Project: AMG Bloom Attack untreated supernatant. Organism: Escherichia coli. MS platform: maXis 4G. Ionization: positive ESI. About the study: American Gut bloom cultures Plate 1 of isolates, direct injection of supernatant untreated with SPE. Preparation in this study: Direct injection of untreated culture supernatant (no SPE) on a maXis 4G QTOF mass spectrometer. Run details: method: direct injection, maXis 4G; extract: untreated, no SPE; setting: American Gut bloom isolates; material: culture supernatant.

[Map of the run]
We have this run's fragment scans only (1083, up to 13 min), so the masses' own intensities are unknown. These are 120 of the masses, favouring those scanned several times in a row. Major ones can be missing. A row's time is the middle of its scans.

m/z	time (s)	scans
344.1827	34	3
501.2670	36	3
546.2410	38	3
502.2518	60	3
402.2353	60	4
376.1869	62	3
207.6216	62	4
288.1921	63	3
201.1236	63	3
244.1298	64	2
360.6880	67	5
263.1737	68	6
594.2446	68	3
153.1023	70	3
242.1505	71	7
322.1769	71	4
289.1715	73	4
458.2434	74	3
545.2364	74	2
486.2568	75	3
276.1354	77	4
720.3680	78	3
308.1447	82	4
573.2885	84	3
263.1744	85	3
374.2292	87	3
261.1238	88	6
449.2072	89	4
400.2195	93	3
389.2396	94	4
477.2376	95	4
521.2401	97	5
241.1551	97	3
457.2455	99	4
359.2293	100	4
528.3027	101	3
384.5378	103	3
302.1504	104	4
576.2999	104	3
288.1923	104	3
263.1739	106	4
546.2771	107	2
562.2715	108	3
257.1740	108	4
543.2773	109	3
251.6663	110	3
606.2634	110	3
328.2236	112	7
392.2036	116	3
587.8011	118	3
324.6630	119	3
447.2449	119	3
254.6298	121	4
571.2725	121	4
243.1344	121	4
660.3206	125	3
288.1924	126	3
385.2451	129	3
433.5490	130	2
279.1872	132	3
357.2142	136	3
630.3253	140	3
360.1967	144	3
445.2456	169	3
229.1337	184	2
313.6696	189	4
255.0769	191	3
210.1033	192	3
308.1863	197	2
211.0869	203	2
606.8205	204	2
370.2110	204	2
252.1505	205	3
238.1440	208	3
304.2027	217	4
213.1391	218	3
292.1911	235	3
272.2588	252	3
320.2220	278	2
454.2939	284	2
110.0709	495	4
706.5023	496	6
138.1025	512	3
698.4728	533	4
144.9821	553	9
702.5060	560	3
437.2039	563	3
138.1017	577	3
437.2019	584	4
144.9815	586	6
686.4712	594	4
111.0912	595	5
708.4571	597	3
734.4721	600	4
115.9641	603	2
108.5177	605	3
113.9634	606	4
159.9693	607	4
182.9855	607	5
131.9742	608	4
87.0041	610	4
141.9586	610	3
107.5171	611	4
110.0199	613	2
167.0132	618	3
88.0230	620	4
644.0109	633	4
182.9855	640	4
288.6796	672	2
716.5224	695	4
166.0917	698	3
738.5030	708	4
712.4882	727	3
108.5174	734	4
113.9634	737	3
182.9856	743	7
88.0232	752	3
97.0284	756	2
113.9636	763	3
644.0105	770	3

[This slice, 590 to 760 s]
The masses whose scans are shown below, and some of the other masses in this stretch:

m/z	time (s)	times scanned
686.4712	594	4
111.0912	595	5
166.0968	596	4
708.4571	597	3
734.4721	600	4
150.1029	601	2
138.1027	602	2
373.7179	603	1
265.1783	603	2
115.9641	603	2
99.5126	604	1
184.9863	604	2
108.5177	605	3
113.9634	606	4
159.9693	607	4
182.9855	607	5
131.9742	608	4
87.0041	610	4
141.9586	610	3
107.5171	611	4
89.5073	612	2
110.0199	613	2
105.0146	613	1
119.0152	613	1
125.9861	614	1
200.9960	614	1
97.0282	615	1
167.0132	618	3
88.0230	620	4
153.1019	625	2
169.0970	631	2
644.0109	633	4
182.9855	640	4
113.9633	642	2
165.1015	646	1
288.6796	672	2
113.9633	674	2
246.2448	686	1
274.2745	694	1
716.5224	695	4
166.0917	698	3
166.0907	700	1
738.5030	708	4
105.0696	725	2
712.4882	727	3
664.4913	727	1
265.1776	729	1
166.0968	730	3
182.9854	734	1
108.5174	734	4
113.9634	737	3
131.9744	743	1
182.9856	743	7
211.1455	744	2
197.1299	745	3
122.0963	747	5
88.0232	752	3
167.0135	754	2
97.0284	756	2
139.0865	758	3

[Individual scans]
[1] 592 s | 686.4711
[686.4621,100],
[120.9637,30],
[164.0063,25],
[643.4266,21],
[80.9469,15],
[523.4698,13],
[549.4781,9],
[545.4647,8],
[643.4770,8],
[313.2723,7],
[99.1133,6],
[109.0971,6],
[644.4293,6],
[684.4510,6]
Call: Not annotated.

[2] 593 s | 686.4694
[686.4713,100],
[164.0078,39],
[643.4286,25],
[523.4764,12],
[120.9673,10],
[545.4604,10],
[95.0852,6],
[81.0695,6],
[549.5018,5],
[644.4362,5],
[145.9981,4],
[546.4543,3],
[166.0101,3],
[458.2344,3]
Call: Fragments with one fitting formula: 95.0852 C7H11+, 81.0695 C6H9+.

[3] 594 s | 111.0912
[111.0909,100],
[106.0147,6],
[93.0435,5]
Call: Best ion formula, uncertain: C6H11N2+.

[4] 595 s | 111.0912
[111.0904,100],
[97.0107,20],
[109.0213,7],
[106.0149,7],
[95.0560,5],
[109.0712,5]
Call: Composition C6H11N2+; not identified further. A better scan would help confirm this.

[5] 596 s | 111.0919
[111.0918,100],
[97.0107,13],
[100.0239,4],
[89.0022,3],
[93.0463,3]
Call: Composition C6H11N2+; not identified further.

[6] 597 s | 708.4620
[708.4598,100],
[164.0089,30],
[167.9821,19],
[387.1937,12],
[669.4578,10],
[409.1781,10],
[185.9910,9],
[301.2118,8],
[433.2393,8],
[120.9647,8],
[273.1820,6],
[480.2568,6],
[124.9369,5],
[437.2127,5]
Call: Tentatively the lipid PE 32:3 (C37H68NO8P, [M+Na]+).

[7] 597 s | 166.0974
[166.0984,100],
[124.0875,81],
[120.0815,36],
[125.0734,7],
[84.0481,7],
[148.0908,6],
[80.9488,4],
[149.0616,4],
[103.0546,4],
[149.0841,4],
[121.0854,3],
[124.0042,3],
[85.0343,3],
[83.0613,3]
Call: Likely formula C8H11N3O ([M+H]+, ion C8H12N3O+). A better scan would help confirm this. Estimated probability 0.86.
Fragment ions:
  m/z 124.0875 C6H10N3+
  m/z 166.0984 C8H12N3O+ (precursor)

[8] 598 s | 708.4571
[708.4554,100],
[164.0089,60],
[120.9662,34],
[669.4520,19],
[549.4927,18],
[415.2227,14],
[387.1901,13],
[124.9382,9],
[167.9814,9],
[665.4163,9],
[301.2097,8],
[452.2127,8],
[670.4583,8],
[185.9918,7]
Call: Not annotated.

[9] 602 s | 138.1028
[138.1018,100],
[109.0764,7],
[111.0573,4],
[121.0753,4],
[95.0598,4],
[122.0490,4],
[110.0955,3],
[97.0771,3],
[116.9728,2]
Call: Composition C7H12N3+; not identified further.

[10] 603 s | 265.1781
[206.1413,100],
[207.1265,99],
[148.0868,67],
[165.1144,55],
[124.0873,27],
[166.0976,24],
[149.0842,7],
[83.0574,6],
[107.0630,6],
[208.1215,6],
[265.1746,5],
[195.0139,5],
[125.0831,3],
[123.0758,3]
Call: Best ion formula, uncertain: C12H21N6O+. Another ion of the same compound would help confirm this.

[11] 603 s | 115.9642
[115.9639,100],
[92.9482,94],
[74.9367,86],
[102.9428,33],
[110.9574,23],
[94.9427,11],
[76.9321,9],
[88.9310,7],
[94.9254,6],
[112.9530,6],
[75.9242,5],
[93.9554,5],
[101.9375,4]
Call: Reads as inorganic or metal-containing ion. Estimated probability 0.80.

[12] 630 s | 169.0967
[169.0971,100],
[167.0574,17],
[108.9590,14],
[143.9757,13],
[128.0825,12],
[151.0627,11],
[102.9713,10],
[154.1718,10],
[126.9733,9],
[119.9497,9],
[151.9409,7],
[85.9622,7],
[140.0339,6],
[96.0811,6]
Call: Best ion formula, uncertain: C8H13N2O2+. A better scan would help confirm this.

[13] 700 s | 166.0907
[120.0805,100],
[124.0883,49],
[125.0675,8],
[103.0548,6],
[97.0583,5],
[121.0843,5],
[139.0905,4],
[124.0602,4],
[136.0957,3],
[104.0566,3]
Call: No annotation.

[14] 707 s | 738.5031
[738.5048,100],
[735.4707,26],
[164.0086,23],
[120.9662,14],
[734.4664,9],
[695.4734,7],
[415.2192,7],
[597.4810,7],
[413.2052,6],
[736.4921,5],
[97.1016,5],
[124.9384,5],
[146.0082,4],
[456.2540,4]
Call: Composition C39H74NNaO8P+; not identified further. A better scan would help confirm this.

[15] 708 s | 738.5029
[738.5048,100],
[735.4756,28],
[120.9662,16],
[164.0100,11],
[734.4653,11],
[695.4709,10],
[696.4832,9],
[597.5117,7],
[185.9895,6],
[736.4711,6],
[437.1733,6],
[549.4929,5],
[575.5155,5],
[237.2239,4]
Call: Composition C39H74NNaO8P+; not identified further. A better scan would help confirm this.

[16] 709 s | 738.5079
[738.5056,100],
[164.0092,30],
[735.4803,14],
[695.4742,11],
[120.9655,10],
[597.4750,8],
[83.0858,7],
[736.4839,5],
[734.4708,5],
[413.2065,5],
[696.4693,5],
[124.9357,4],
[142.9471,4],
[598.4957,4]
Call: Probably PE 34:2, C39H74NO8P, as [M+Na]+. Estimated probability 0.75.
Fragment ions:
  m/z 83.0858 C6H11+
  m/z 164.0092 C2H8NNaO4P+
  m/z 738.5056 C39H74NNaO8P+ (precursor)

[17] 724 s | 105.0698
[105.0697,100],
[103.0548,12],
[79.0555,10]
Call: Composition C8H9+; not identified further.

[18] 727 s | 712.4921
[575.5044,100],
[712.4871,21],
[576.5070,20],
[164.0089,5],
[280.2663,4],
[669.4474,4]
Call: Best ion formula, uncertain: C37H72NNaO8P+. This spectrum alone may not be enough to confirm it. Estimated probability 0.51.
Fragment ions:
  m/z 164.0089 C2H8NNaO4P+
  m/z 712.4871 C37H72NNaO8P+ (precursor)

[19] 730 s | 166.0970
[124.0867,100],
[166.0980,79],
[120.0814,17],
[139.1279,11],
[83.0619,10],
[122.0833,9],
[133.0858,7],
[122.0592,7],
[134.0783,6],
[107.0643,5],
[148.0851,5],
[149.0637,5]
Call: Likely formula C8H11N3O ([M+H]+, ion C8H12N3O+). Estimated probability 0.85.
Fragment ions:
  m/z 122.0592 C7H8NO+
  m/z 124.0867 C6H10N3+
  m/z 166.0980 C8H12N3O+ (precursor)

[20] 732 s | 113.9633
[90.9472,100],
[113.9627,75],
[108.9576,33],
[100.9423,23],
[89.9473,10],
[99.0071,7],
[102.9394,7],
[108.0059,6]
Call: Reads as inorganic or metal-containing ion. Estimated probability 0.80.

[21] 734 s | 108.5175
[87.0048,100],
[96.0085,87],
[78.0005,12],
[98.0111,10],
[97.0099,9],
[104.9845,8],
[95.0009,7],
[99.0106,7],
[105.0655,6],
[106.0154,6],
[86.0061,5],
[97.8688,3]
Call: Not annotated.

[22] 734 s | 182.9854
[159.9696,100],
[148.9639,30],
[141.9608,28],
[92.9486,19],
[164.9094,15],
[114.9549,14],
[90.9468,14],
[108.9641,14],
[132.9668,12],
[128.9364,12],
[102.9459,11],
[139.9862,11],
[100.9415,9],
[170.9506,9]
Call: Reads as inorganic or metal-containing ion. A better scan would help confirm this. Estimated probability 0.78.

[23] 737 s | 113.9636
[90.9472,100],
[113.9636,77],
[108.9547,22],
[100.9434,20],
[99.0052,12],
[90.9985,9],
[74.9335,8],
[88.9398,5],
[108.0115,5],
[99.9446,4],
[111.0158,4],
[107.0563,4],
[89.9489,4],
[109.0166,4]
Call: Reads as inorganic or metal-containing ion. Estimated probability 0.80.

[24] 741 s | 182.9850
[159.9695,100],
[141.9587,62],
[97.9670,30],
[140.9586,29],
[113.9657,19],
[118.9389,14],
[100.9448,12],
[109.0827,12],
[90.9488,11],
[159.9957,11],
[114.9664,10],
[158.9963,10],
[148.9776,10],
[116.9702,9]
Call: Reads as inorganic or metal-containing ion. A better scan would help confirm this. Estimated probability 0.78.

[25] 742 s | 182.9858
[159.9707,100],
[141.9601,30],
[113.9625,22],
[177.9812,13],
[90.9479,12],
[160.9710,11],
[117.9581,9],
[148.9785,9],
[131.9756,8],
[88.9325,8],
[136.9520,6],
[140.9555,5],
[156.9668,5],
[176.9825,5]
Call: Reads as inorganic or metal-containing ion. Estimated probability 0.80.

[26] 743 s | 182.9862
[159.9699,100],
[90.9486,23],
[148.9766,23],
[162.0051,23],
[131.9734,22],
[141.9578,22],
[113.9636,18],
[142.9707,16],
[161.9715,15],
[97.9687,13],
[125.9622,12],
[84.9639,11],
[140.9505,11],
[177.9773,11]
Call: Reads as inorganic or metal-containing ion. A better scan would help confirm this. Estimated probability 0.77.

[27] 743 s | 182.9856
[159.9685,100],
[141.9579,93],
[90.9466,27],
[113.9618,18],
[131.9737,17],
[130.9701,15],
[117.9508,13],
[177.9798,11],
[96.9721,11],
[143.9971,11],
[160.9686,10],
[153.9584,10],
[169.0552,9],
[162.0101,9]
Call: Reads as inorganic or metal-containing ion. A better scan would help confirm this. Estimated probability 0.78.

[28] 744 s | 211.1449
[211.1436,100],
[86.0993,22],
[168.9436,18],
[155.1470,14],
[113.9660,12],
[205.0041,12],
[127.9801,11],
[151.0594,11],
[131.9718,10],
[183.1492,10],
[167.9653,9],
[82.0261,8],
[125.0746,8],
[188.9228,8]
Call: Composition C11H19N2O2+; not identified further. A better scan would help confirm this. Some main peaks are unassigned, so the spectrum may be mixed.

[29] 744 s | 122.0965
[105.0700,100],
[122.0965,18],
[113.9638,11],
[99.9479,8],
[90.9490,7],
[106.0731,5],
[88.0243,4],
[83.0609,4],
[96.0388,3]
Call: Composition C8H12N+; not identified further. Estimated probability 0.96. Class: Benzene and substituted derivatives. A better scan would help confirm this.
Fragment ions:
  m/z 105.0700 C8H9+
  m/z 122.0965 C8H12N+ (precursor)

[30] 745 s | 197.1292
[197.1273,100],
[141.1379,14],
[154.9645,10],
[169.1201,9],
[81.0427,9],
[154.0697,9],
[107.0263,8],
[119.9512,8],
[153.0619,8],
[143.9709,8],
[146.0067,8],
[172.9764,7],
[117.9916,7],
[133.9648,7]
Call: Best ion formula, uncertain: C10H17N2O2+.

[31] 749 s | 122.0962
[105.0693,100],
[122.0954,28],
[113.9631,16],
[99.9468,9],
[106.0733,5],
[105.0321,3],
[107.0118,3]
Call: Composition C8H12N+; not identified further. Estimated probability 0.96. Class: Benzene and substituted derivatives. A better scan would help confirm this.
Fragment ions:
  m/z 105.0693 C8H9+
  m/z 122.0954 C8H12N+ (precursor)

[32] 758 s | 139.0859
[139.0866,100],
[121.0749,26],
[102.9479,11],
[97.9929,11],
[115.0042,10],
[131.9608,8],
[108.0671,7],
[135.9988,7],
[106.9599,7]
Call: Best ion formula, uncertain: C7H11N2O+. A better scan would help confirm this.

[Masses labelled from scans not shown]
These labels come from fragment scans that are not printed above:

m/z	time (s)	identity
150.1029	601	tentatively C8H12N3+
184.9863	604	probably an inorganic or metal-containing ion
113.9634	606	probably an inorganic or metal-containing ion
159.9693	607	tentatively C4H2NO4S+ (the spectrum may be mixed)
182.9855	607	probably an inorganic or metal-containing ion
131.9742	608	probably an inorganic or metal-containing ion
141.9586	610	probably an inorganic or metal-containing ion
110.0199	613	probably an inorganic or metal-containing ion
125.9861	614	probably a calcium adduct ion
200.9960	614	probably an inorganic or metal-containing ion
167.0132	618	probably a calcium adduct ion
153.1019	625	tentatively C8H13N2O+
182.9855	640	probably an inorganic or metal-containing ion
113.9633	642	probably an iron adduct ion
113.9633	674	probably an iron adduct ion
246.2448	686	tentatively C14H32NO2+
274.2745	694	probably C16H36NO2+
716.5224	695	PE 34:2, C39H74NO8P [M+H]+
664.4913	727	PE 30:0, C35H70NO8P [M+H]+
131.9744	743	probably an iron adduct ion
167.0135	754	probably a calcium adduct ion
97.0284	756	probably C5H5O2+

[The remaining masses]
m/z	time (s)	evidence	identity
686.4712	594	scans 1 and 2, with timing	probably [M+H]+ of the molecule that gives 708.4571 (tentatively PE 32:3)
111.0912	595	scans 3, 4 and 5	tentatively C6H11N2+
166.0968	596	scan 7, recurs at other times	probably C8H11N3O [M+H]+ (perhaps background, or a peak's tail)
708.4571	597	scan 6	tentatively PE 32:3, C37H68NO8P [M+Na]+
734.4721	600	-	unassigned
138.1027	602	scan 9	probably C7H12N3+
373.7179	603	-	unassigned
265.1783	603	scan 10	tentatively C12H21N6O+
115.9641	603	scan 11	probably an inorganic or metal-containing ion
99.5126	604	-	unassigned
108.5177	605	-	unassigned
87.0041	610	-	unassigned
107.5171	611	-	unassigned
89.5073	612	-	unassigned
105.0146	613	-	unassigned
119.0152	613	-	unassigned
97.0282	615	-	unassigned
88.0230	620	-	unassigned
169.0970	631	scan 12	tentatively C8H13N2O2+
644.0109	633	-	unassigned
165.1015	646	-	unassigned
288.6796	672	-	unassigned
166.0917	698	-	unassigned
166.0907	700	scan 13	unassigned
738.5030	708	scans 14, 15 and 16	likely PE 34:2, C39H74NO8P [M+Na]+
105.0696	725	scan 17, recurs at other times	probably C8H9+ (perhaps background, or a peak's tail)
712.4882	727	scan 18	tentatively C37H72NNaO8P+
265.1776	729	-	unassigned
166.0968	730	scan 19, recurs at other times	probably C8H11N3O [M+H]+ (perhaps background, or a peak's tail)
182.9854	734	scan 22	probably an inorganic or metal-containing ion
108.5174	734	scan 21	unassigned
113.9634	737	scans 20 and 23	probably an inorganic or metal-containing ion
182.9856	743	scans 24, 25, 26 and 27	probably an inorganic or metal-containing ion
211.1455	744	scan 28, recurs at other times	probably C11H19N2O2+ (the spectrum may be mixed) (perhaps background, or a peak's tail)
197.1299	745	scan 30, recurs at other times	tentatively C10H17N2O2+ (perhaps background, or a peak's tail)
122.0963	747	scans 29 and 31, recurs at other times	probably C8H12N+ (perhaps background, or a peak's tail)
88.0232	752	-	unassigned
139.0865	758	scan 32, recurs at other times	tentatively C7H11N2O+ (perhaps background, or a peak's tail)

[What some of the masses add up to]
- At 597 s, 2 masses probably come from one molecule, tentatively PE 32:3 (C37H68NO8P): 708.4571 [M+Na]+ and 686.4712 [M+H]+.